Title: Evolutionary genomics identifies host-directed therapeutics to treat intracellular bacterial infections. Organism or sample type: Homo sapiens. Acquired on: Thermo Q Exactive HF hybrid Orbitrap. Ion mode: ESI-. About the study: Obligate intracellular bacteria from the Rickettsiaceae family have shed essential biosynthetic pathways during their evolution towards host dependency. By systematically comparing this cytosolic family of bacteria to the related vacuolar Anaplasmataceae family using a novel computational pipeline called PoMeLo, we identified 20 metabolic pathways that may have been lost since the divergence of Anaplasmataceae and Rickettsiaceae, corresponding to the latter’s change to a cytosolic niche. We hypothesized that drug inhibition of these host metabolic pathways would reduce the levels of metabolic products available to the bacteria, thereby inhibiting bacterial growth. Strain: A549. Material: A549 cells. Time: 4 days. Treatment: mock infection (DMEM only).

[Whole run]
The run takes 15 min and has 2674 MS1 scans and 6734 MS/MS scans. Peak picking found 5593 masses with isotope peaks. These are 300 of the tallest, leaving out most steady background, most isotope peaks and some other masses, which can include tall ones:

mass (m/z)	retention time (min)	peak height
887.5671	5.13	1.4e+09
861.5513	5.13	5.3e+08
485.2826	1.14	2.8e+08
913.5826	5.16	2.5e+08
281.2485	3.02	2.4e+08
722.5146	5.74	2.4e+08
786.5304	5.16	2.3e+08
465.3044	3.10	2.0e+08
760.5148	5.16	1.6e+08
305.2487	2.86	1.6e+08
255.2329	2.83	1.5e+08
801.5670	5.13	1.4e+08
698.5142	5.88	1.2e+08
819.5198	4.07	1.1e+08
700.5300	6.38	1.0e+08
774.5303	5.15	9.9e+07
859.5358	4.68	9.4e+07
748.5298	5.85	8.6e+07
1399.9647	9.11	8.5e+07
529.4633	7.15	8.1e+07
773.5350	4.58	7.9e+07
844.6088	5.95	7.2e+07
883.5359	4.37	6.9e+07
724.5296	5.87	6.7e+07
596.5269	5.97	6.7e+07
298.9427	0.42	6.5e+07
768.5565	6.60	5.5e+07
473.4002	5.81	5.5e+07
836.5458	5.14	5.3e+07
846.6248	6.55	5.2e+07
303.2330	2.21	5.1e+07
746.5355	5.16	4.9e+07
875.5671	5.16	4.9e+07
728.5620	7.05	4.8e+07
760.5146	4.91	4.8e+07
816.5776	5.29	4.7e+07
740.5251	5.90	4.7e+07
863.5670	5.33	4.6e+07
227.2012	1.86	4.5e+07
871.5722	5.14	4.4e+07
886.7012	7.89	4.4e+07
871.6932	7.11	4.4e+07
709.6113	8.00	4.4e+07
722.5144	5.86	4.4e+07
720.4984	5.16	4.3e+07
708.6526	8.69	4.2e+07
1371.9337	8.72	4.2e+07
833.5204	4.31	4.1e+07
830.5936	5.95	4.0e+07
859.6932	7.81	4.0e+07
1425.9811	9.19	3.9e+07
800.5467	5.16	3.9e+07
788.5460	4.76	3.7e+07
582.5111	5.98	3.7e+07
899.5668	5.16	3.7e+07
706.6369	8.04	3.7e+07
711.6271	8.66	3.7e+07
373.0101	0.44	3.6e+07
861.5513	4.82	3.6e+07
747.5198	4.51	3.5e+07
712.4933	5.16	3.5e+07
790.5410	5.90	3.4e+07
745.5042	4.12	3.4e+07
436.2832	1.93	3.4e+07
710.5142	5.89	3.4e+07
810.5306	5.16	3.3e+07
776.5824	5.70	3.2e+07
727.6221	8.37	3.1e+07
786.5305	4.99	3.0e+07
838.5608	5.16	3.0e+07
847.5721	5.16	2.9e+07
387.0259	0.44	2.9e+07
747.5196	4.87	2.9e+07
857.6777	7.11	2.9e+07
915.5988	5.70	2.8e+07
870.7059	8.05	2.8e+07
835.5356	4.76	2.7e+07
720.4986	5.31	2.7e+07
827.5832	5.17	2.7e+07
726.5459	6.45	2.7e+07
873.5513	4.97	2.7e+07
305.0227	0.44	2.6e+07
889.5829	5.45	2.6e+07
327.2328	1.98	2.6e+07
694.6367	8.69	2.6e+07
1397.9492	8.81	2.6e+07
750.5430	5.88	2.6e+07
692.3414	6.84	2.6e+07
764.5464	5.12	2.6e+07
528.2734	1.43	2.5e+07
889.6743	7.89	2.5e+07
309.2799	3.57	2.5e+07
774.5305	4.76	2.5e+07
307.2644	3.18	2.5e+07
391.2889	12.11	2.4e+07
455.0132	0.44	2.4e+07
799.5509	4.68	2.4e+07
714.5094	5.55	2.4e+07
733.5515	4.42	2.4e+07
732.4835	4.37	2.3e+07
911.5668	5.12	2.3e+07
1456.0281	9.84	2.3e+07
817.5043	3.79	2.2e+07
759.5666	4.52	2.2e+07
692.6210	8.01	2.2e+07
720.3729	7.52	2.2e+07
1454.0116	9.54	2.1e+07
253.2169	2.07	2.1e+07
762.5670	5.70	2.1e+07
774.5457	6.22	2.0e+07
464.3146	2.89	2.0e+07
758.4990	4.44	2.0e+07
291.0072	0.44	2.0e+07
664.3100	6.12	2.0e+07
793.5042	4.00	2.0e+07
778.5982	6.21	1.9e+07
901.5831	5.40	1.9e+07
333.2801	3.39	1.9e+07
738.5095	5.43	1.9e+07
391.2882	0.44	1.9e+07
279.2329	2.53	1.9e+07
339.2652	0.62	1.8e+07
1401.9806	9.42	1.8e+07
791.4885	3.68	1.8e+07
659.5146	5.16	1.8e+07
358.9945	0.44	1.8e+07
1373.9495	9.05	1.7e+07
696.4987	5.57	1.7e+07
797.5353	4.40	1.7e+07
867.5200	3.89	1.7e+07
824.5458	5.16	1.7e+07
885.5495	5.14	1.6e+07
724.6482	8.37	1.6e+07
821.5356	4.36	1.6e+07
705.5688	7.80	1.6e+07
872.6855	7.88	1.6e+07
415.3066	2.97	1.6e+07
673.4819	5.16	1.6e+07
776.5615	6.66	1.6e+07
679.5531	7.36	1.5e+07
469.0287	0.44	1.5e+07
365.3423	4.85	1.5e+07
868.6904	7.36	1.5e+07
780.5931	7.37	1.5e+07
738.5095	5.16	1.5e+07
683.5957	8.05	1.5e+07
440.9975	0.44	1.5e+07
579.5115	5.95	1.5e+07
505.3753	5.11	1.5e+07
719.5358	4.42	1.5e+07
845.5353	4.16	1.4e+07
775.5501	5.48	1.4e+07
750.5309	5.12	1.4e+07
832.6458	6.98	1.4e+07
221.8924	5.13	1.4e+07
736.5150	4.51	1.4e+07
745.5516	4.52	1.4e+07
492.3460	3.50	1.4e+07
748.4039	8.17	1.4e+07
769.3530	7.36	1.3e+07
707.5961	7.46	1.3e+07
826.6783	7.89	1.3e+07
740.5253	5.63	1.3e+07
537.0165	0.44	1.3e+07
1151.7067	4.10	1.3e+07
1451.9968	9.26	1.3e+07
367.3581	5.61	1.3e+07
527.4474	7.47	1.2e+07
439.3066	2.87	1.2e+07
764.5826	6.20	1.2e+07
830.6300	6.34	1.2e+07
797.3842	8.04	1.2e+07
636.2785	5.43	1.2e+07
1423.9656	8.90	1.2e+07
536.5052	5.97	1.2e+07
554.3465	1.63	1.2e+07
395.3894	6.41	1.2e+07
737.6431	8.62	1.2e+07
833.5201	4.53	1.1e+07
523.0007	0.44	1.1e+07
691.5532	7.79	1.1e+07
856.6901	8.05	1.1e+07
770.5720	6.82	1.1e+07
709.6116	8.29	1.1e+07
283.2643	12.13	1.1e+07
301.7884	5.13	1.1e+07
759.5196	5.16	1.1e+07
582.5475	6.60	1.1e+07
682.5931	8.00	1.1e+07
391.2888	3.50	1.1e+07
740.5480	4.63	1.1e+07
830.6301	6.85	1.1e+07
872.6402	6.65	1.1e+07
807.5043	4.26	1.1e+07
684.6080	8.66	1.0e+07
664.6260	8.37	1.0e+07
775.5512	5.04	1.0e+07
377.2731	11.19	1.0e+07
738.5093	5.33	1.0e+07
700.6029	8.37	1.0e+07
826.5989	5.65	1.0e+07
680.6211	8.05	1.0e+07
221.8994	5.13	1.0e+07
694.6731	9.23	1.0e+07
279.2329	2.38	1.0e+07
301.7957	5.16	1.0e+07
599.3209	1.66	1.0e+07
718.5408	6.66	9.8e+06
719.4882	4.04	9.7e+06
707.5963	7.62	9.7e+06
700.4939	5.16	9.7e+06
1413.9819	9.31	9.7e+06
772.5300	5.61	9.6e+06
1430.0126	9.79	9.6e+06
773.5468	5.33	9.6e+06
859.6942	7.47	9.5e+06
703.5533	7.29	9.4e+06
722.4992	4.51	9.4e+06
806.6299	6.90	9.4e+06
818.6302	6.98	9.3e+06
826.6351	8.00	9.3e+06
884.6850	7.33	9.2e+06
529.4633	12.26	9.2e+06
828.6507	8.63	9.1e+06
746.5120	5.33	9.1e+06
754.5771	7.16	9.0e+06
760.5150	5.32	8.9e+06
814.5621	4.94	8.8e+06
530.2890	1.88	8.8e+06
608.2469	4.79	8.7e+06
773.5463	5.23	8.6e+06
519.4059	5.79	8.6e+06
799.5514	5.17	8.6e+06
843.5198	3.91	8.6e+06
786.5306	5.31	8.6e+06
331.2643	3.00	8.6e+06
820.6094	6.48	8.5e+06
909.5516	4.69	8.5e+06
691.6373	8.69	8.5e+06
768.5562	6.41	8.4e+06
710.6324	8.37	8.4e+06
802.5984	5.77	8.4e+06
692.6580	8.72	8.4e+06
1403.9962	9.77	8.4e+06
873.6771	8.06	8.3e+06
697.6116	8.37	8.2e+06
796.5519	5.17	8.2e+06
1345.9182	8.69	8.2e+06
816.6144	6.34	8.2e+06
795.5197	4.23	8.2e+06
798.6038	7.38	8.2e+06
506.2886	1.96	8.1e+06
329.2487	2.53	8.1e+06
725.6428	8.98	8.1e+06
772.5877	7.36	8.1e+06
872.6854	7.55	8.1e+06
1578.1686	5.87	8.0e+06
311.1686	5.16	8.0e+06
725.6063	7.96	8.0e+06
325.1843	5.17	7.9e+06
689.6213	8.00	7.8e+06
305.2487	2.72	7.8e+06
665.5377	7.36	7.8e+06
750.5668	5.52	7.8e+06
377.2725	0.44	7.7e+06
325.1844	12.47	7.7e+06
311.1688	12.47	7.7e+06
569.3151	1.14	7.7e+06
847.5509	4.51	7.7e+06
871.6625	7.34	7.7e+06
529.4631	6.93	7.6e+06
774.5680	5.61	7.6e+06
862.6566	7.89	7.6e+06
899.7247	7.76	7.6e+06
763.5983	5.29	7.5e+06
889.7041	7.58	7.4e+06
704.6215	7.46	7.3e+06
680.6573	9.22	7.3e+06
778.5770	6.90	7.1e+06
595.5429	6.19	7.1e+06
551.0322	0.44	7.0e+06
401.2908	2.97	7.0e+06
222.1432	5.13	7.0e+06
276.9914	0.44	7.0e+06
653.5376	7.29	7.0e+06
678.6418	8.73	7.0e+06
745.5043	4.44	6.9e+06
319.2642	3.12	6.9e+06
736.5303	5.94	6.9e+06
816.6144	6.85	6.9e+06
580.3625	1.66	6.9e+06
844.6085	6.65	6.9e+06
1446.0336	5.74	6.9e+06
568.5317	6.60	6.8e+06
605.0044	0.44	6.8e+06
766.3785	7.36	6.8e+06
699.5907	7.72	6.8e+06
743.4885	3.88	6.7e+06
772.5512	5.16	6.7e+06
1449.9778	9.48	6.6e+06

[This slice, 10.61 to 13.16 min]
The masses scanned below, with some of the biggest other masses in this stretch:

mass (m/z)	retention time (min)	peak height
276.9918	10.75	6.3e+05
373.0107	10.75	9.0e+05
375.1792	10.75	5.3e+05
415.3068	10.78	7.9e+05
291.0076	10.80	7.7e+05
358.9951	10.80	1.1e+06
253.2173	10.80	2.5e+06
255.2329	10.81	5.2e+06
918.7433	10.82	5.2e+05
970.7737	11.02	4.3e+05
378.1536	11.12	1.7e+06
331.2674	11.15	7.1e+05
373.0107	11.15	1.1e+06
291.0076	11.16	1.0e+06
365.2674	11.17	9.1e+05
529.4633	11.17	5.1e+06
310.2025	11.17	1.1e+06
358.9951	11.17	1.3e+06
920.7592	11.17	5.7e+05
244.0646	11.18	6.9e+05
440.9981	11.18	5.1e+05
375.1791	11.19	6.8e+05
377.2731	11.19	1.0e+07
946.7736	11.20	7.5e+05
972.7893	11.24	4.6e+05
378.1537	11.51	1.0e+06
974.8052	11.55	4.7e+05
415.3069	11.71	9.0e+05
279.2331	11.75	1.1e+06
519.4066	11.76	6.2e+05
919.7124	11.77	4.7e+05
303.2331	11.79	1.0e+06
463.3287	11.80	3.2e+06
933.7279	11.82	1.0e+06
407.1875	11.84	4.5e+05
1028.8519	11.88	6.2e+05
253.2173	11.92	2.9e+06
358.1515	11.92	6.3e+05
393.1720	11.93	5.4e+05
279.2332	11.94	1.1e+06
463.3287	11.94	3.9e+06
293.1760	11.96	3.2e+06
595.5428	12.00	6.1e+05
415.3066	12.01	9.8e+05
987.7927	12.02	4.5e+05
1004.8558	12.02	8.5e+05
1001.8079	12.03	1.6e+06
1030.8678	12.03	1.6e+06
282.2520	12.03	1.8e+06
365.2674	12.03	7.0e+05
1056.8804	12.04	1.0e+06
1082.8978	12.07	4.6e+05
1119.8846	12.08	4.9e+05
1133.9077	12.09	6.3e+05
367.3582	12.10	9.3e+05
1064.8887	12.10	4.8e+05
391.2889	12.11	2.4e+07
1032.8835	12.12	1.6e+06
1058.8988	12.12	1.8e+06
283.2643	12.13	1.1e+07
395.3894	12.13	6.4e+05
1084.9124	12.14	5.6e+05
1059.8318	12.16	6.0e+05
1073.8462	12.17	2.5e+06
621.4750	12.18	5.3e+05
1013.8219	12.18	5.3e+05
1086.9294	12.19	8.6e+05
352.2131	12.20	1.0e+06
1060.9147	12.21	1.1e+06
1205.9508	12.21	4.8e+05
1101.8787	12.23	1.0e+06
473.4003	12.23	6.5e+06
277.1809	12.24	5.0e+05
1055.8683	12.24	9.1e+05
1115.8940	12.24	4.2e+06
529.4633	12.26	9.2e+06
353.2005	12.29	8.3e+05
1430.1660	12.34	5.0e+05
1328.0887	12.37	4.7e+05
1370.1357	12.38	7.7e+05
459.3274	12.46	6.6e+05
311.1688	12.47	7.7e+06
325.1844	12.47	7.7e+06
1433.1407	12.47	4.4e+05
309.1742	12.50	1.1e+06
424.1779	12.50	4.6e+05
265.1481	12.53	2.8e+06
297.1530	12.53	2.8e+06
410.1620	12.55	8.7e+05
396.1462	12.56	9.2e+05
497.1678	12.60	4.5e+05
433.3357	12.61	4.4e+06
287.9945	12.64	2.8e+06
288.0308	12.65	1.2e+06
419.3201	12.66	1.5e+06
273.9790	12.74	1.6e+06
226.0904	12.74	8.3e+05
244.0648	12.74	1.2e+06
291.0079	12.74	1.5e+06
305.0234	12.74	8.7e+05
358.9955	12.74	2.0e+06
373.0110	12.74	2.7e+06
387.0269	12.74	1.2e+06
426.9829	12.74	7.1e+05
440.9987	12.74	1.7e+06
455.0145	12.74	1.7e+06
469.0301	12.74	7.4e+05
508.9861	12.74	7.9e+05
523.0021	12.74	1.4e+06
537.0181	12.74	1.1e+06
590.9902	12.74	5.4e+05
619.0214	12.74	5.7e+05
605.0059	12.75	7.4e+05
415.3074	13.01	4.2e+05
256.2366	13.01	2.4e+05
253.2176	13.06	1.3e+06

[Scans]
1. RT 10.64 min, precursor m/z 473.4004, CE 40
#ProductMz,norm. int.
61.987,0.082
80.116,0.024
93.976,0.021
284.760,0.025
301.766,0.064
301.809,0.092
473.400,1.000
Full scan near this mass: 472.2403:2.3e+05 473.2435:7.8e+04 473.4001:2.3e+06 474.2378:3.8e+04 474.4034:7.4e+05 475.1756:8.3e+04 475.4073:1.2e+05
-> Best ion formula, uncertain: C31H53O3-. This scan alone may not settle the call.

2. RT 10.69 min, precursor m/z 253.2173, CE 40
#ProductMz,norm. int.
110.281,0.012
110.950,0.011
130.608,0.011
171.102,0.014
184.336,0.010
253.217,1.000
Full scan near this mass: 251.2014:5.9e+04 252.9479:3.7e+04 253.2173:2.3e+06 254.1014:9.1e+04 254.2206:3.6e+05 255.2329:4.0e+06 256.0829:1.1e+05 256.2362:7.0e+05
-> Best ion formula, uncertain: C16H29O2-. This scan alone may not settle the call.

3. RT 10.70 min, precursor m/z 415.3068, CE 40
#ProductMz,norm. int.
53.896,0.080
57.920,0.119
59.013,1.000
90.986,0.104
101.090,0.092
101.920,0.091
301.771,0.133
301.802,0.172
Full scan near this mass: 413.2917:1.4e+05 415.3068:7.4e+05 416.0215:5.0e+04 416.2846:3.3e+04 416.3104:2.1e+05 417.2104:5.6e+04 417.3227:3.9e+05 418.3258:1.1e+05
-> Best ion formula, uncertain: C23H43O6-. This scan alone may not settle the call.

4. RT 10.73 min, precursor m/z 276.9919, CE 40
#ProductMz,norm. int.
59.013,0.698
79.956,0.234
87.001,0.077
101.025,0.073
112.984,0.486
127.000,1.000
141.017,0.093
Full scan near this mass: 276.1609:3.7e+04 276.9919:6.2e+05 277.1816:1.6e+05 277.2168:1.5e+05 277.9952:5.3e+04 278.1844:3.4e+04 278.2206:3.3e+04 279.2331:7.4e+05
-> Likely magnesium adduct ion: MgC15H6O2Cl-. Confidence 0.59.

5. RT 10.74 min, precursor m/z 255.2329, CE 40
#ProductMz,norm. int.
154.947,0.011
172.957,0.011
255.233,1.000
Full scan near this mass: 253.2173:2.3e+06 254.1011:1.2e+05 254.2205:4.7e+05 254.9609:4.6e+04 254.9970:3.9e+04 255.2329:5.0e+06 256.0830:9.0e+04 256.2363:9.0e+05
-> Likely formula C16H32O2 ([M-H]-, ion C16H31O2-).

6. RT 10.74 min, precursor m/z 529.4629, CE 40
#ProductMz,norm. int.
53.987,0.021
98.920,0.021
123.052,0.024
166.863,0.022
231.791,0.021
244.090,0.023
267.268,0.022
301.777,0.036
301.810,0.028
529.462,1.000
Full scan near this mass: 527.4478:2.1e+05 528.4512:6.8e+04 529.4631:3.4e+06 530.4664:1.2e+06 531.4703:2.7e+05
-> Best ion formula, uncertain: C35H61O3-. This scan alone may not settle the call.

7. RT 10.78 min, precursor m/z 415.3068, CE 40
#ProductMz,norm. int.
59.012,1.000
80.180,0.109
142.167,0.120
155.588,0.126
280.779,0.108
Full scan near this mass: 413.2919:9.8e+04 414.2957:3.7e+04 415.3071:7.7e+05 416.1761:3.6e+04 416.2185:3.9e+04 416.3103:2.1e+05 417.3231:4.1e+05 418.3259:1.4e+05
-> Best ion formula, uncertain: C23H43O6-. This scan alone may not settle the call.

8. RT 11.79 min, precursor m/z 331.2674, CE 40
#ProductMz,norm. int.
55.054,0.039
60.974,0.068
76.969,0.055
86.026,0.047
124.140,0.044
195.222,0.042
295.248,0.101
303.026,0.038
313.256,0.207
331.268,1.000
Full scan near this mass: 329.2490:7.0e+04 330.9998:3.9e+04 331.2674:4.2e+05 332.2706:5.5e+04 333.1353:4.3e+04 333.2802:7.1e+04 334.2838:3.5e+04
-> Best ion formula, uncertain: C19H39O2S-. This scan alone may not settle the call.

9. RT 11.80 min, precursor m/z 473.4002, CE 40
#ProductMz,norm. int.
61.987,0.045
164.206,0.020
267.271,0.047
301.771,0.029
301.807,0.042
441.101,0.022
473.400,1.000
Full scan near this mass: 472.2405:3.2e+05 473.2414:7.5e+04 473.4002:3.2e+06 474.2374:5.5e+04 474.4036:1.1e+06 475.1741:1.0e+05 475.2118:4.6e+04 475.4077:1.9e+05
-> Best ion formula, uncertain: C31H53O3-. This scan alone may not settle the call.

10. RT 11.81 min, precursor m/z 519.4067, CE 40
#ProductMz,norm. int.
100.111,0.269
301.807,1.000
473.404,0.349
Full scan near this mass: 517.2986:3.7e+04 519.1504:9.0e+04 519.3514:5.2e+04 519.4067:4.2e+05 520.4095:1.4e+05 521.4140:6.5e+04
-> Best ion formula, uncertain: C32H55O5-.

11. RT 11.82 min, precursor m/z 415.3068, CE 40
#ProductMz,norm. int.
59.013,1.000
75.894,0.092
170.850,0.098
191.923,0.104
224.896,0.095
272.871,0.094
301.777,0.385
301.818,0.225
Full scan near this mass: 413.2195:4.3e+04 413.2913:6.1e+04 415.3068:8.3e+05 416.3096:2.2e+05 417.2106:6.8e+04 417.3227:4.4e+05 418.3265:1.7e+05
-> Best ion formula, uncertain: C23H43O6-. This scan alone may not settle the call.

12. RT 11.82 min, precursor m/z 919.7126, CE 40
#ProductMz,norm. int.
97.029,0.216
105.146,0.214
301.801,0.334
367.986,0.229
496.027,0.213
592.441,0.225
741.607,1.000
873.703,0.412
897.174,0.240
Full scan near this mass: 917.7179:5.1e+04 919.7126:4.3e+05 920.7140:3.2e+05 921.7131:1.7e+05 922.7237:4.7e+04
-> Precursor loses CH2O2 to 873.703.

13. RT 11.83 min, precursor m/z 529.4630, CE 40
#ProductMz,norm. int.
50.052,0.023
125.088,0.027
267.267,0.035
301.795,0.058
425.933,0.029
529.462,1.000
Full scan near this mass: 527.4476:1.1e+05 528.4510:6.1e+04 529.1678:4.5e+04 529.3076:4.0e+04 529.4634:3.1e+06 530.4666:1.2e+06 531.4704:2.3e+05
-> Best ion formula, uncertain: C35H61O3-. This scan alone may not settle the call.

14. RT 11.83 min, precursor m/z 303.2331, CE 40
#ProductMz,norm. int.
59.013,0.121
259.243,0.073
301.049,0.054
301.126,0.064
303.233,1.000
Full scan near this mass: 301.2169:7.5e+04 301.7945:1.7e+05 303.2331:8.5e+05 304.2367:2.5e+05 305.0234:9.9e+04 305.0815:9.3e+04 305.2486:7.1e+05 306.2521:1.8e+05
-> Best ion formula, uncertain: C20H31O2-. This scan alone may not settle the call.

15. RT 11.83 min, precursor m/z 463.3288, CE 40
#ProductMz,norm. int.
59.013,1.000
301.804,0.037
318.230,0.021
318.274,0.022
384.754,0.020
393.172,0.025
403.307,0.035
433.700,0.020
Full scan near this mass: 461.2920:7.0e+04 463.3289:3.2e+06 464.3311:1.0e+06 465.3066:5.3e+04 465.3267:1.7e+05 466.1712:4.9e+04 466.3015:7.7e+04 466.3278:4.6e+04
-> Best ion formula, uncertain: C24H47O8-. This scan alone may not settle the call.

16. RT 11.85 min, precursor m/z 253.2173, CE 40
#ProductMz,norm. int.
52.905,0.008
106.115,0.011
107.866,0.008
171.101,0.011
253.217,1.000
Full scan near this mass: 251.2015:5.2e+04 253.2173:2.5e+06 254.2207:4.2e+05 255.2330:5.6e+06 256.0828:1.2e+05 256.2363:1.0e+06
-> Ion formula C16H29O2-; adduct and structure open. This scan alone may not settle the call.

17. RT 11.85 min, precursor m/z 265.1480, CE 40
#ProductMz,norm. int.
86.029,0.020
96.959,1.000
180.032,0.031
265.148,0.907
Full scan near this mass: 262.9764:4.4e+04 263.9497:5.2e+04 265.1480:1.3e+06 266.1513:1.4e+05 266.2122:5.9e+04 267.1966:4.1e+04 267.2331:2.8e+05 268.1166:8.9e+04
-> Best ion formula, uncertain: C12H25O4S-.

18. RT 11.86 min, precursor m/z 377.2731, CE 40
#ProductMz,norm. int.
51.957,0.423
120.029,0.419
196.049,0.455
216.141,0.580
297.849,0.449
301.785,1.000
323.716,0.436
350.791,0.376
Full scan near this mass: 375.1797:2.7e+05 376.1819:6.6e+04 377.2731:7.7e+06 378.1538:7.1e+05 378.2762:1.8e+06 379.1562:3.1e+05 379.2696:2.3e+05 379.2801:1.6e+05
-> Best ion formula, uncertain: C20H41O4S-. Another ion of the same compound would help confirm this. Much of the strong signal is not assigned to this ion.

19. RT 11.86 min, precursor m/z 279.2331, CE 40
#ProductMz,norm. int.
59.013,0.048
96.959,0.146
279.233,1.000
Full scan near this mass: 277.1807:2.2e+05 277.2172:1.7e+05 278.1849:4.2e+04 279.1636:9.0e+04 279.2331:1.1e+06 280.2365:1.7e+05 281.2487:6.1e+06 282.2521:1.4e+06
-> Ion formula C18H31O2-; adduct and structure open. This scan alone may not settle the call.

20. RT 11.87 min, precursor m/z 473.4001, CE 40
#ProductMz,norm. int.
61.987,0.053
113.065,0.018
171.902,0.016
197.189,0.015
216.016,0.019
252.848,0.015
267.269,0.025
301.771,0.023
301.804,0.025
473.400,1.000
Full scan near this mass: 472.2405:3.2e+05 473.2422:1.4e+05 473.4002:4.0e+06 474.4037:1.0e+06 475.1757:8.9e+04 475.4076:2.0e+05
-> Best ion formula, uncertain: C31H53O3-. This scan alone may not settle the call.

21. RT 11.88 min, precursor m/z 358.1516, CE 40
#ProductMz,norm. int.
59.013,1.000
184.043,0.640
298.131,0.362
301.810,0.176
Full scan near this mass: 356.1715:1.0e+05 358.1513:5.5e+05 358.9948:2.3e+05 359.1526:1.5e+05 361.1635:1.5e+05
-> Best ion formula, uncertain: C16H24NO8-.

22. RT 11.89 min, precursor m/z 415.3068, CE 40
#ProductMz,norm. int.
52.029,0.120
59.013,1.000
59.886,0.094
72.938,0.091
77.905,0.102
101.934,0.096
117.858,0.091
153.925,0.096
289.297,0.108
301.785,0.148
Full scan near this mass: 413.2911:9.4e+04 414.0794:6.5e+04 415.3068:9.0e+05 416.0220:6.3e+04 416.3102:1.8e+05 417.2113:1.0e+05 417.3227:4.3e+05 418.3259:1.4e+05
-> Best ion formula, uncertain: C23H43O6-. This scan alone may not settle the call.

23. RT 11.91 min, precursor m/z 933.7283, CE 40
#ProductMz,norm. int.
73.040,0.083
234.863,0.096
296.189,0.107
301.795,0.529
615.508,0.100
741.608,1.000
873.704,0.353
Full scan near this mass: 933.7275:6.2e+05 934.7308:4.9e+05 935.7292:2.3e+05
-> Precursor loses C2H4O2 to 873.704.

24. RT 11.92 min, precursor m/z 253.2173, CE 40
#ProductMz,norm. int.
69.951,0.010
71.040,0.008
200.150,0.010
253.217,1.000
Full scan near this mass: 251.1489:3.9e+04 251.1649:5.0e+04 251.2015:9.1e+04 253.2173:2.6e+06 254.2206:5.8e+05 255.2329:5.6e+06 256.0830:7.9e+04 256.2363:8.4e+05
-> Best ion formula, uncertain: C16H29O2-. This scan alone may not settle the call.

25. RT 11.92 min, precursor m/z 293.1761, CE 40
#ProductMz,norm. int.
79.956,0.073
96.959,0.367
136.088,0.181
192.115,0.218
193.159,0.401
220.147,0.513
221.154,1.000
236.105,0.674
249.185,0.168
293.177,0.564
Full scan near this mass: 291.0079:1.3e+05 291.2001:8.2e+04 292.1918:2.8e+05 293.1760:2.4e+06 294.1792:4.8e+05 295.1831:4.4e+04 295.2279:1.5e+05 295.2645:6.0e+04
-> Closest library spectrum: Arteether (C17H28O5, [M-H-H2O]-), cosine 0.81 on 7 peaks; too weak to name it. Formula candidates: C17H25O4- 0.82. If C17H25O4-: fragments: 249.185 C16H25O2-, 221.154 C14H21O2-, 193.159 C13H21O-. Precursor loses CO2 to 249.185.

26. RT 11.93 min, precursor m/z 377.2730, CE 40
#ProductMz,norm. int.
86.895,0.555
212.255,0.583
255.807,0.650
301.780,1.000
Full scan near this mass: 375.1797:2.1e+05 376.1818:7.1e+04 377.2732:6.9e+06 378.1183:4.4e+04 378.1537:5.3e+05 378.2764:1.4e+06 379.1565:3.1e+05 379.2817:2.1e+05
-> Best ion formula, uncertain: C20H41O4S-. Another ion of the same compound would help confirm this. Much of the strong signal is not assigned to this ion.

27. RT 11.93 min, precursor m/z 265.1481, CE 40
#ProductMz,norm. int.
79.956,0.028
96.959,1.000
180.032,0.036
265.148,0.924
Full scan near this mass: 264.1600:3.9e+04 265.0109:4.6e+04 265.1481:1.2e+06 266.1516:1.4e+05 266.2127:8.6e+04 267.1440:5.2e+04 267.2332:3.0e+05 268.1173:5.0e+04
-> Best ion formula, uncertain: C12H25O4S-.

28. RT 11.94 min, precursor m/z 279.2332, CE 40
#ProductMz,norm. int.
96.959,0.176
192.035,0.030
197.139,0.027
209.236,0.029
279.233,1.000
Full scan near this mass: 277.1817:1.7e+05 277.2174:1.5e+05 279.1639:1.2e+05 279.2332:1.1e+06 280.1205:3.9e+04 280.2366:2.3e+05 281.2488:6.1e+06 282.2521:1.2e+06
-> Best ion formula, uncertain: C18H31O2-.

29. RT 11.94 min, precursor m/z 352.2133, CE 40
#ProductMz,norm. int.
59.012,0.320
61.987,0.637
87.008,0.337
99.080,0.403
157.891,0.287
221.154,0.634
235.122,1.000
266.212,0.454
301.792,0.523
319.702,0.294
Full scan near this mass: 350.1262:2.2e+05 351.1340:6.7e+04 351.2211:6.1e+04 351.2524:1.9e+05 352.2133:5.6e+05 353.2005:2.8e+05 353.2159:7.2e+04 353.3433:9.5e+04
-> Best ion formula, uncertain: C19H30NO5-. This scan alone may not settle the call.

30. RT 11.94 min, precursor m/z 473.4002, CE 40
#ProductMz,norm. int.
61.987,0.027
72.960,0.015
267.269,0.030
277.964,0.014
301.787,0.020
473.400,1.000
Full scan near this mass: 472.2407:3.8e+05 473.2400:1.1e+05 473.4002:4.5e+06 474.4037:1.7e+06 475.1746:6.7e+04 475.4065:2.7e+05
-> Best ion formula, uncertain: C31H53O3-.

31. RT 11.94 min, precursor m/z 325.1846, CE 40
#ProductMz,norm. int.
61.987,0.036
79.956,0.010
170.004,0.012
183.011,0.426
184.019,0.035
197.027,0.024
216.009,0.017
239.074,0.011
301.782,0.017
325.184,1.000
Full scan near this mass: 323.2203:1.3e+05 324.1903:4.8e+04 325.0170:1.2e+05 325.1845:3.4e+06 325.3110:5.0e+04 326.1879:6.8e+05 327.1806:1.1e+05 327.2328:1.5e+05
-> Tentatively 4-dodecan-6-ylbenzenesulfonic acid, CCCCCCC(CCCCC)c1ccc(S(=O)(=O)O)cc1 or a related isomer (C18H30O3S, [M-H]-). Confidence 0.52. Class: Benzene and substituted derivatives.
Annotated peaks: 183.011: C8H7O3S-; 197.027: C9H9O3S-; 325.184: precursor

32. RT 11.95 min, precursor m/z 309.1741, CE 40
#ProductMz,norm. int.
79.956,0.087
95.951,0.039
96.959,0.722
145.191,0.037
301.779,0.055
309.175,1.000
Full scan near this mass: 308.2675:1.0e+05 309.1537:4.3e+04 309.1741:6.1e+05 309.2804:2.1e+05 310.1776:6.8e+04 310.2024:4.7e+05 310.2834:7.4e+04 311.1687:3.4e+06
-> Ion formula C14H29O5S-; adduct and structure open. This scan alone may not settle the call.

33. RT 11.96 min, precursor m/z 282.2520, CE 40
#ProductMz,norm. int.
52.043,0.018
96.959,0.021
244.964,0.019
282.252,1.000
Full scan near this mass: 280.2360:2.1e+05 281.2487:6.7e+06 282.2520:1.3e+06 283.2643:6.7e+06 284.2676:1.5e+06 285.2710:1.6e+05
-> Best ion formula, uncertain: C18H33O2-. The selected precursor is its M+1 isotope peak.

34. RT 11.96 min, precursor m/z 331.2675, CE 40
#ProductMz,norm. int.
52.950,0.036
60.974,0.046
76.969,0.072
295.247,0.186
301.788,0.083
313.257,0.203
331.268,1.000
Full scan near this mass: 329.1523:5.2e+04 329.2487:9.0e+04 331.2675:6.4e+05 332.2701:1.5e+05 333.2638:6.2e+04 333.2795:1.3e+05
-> Best ion formula, uncertain: C19H39O2S-. This scan alone may not settle the call. Confidence 0.71.
Annotated peaks: 295.247: C19H35S-; 313.257: C19H37OS-; 331.268: precursor

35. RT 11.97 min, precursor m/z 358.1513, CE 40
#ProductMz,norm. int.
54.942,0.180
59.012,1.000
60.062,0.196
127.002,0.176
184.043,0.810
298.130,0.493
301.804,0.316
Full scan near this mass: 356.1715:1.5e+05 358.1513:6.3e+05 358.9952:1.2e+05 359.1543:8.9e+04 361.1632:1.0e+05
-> Best ion formula, uncertain: C16H24NO8-. Much of the strong signal is not assigned to this ion.

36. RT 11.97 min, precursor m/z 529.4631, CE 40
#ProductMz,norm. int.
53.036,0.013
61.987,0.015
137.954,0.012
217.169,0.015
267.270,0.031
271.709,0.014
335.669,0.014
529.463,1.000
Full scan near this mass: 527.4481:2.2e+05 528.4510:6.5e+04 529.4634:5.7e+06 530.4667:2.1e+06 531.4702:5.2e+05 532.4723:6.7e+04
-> Ion formula C35H61O3-; adduct and structure open. This scan alone may not settle the call.

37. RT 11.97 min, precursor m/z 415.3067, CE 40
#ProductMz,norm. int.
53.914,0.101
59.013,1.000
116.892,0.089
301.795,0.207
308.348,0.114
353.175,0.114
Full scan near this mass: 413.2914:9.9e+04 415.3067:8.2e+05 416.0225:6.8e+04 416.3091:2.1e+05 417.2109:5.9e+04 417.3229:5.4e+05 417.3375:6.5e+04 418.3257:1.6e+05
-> Best ion formula, uncertain: C23H43O6-. This scan alone may not settle the call.

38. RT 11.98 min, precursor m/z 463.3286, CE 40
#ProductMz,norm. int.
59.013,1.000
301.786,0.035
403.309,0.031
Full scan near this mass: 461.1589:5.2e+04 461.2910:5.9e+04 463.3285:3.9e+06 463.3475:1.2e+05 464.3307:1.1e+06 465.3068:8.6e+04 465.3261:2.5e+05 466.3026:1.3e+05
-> Best ion formula, uncertain: C24H47O8-. This scan alone may not settle the call.

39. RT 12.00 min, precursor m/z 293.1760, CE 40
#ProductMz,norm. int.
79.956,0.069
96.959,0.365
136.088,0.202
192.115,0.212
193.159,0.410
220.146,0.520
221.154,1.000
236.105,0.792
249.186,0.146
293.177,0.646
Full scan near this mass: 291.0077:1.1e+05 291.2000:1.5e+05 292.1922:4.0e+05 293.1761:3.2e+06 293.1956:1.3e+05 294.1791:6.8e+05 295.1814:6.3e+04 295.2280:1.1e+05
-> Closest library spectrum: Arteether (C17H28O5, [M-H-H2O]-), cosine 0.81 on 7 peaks; too weak to name it. Formula candidates: C17H25O4- 0.89. If C17H25O4-: fragment formulas: 249.186 C16H25O2-, 221.154 C14H21O2-, 193.159 C13H21O-. Precursor loses CO2 to 249.186.

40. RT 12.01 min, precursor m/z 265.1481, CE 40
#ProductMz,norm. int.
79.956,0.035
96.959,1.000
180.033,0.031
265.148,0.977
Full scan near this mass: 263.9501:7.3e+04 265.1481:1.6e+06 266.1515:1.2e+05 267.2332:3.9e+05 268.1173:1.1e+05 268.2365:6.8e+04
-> Ion formula C12H25O4S-; adduct and structure open. This scan alone may not settle the call.

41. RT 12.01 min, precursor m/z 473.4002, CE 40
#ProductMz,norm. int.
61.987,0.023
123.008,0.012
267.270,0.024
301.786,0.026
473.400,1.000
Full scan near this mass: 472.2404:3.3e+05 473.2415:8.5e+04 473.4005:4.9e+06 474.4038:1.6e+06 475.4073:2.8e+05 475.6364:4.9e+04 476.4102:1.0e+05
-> Best ion formula, uncertain: C31H53O3-. This scan alone may not settle the call.

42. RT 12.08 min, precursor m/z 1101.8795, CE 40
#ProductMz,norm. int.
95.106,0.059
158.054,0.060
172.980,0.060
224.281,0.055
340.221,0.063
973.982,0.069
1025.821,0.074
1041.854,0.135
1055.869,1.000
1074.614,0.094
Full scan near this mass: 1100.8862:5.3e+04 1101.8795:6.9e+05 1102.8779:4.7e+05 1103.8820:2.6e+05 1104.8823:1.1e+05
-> Precursor loses CH2O2 to 1055.869, C2H4O2 to 1041.854.

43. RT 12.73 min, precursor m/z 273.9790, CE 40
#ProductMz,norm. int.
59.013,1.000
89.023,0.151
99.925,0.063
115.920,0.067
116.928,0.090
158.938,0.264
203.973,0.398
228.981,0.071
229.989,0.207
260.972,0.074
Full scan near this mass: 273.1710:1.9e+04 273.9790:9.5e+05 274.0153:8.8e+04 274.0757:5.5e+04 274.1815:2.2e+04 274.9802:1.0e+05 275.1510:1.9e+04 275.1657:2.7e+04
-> Formula candidates: C7H6N3O5P2- 0.26. Precursor loses CO2 to 229.989.

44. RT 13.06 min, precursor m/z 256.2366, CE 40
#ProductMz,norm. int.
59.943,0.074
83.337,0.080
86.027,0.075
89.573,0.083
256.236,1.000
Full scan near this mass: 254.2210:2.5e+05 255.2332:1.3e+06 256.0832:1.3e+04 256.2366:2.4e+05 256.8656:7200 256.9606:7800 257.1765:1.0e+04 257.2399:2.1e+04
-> Best ion formula, uncertain: C16H31O2-. The selected precursor is its M+1 isotope peak.

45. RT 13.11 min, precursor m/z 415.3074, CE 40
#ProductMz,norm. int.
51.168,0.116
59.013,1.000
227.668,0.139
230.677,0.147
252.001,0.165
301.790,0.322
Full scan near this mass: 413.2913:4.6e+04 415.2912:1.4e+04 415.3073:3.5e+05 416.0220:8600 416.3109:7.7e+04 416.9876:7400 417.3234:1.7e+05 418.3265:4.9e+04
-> Best ion formula, uncertain: C23H43O6-.

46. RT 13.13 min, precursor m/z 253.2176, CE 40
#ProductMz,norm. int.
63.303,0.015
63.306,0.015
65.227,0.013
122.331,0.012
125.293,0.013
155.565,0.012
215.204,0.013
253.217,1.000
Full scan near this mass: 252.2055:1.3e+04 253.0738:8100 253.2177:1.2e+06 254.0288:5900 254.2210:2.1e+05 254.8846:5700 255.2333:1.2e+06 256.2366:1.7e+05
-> Best ion formula, uncertain: C16H29O2-. This scan alone may not settle the call.

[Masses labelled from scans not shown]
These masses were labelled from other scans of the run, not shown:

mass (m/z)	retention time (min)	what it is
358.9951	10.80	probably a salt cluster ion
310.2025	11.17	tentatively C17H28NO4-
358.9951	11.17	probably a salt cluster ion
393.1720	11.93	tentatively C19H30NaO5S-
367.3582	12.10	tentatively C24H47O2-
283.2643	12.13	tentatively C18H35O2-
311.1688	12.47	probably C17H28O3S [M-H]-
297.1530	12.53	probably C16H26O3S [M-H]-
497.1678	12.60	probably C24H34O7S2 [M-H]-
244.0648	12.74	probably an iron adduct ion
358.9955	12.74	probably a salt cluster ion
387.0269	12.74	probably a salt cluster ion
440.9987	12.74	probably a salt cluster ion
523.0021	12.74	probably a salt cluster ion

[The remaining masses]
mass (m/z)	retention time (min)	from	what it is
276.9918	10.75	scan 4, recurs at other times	probably a magnesium adduct ion (perhaps background, or a peak's tail)
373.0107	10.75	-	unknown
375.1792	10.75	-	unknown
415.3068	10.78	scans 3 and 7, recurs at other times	tentatively C23H43O6- (perhaps background, or a peak's tail)
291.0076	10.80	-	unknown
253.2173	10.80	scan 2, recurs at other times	tentatively C16H29O2- (perhaps background, or a peak's tail)
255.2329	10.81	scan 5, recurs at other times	probably C16H32O2 [M-H]- (perhaps background, or a peak's tail)
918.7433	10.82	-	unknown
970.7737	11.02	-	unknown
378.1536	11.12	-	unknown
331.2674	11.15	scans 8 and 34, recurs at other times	tentatively C19H39O2S- (perhaps background, or a peak's tail)
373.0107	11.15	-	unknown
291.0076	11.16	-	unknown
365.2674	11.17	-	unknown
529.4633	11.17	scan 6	tentatively C35H61O3-
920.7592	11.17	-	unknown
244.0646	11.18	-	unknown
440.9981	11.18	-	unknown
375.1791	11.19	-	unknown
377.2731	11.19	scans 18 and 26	tentatively C20H41O4S- (the spectrum may be mixed)
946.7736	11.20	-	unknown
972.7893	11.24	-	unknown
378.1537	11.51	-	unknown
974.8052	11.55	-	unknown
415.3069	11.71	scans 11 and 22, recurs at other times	tentatively C23H43O6- (perhaps background, or a peak's tail)
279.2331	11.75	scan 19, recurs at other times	probably C18H31O2- (perhaps background, or a peak's tail)
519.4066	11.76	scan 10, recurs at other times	tentatively C32H55O5- (perhaps background, or a peak's tail)
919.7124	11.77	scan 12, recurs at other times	unknown (perhaps background, or a peak's tail)
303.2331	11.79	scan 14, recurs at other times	tentatively C20H31O2- (perhaps background, or a peak's tail)
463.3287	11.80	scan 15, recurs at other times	tentatively C24H47O8- (perhaps background, or a peak's tail)
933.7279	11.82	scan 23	unknown
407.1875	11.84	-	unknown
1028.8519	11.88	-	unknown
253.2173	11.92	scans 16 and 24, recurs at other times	probably C16H29O2- (perhaps background, or a peak's tail)
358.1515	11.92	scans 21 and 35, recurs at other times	tentatively C16H24NO8- (perhaps background, or a peak's tail)
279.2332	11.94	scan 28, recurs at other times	tentatively C18H31O2- (perhaps background, or a peak's tail)
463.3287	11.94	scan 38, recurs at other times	tentatively C24H47O8- (perhaps background, or a peak's tail)
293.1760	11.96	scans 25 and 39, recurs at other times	unknown (perhaps background, or a peak's tail)
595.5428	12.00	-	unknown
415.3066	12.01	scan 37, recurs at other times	tentatively C23H43O6- (perhaps background, or a peak's tail)
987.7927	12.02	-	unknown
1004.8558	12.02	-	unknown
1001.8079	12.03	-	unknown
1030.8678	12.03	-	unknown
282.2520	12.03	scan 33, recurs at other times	perhaps an isotope peak of C18H33O2- (perhaps background, or a peak's tail)
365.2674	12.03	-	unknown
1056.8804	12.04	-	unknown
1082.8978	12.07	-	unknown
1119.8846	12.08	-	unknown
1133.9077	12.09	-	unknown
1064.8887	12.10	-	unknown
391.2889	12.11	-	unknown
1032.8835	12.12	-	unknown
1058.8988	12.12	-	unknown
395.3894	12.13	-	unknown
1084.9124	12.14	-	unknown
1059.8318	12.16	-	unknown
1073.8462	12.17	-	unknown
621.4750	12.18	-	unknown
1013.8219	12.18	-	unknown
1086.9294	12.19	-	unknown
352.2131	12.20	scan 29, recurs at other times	tentatively C19H30NO5- (perhaps background, or a peak's tail)
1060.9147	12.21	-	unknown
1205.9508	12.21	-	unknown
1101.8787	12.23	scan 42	unknown
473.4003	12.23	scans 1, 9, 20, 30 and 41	tentatively C31H53O3-
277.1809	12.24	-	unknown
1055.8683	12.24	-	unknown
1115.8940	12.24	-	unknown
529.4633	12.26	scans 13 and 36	tentatively C35H61O3-
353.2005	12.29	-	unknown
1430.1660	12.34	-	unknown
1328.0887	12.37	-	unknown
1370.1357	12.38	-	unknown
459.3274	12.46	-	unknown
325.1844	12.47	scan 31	tentatively 4-dodecan-6-ylbenzenesulfonic acid or an isomer, C18H30O3S [M-H]-, usually a lab contaminant
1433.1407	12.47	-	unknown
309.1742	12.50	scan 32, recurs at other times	probably C14H29O5S- (perhaps background, or a peak's tail)
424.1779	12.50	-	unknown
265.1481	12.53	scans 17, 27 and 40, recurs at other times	tentatively C12H25O4S- (perhaps background, or a peak's tail)
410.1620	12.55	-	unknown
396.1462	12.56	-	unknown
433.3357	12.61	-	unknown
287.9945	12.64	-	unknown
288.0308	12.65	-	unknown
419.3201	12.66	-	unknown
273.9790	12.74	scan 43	unknown
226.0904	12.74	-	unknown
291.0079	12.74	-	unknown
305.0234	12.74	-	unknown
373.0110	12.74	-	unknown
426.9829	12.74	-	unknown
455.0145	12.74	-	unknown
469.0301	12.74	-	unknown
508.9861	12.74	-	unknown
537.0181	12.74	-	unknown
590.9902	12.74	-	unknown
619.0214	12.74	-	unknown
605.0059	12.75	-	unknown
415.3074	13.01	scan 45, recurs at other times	tentatively C23H43O6- (perhaps background, or a peak's tail)
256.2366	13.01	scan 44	perhaps an isotope peak of C16H31O2-
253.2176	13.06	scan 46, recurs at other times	tentatively C16H29O2- (perhaps background, or a peak's tail)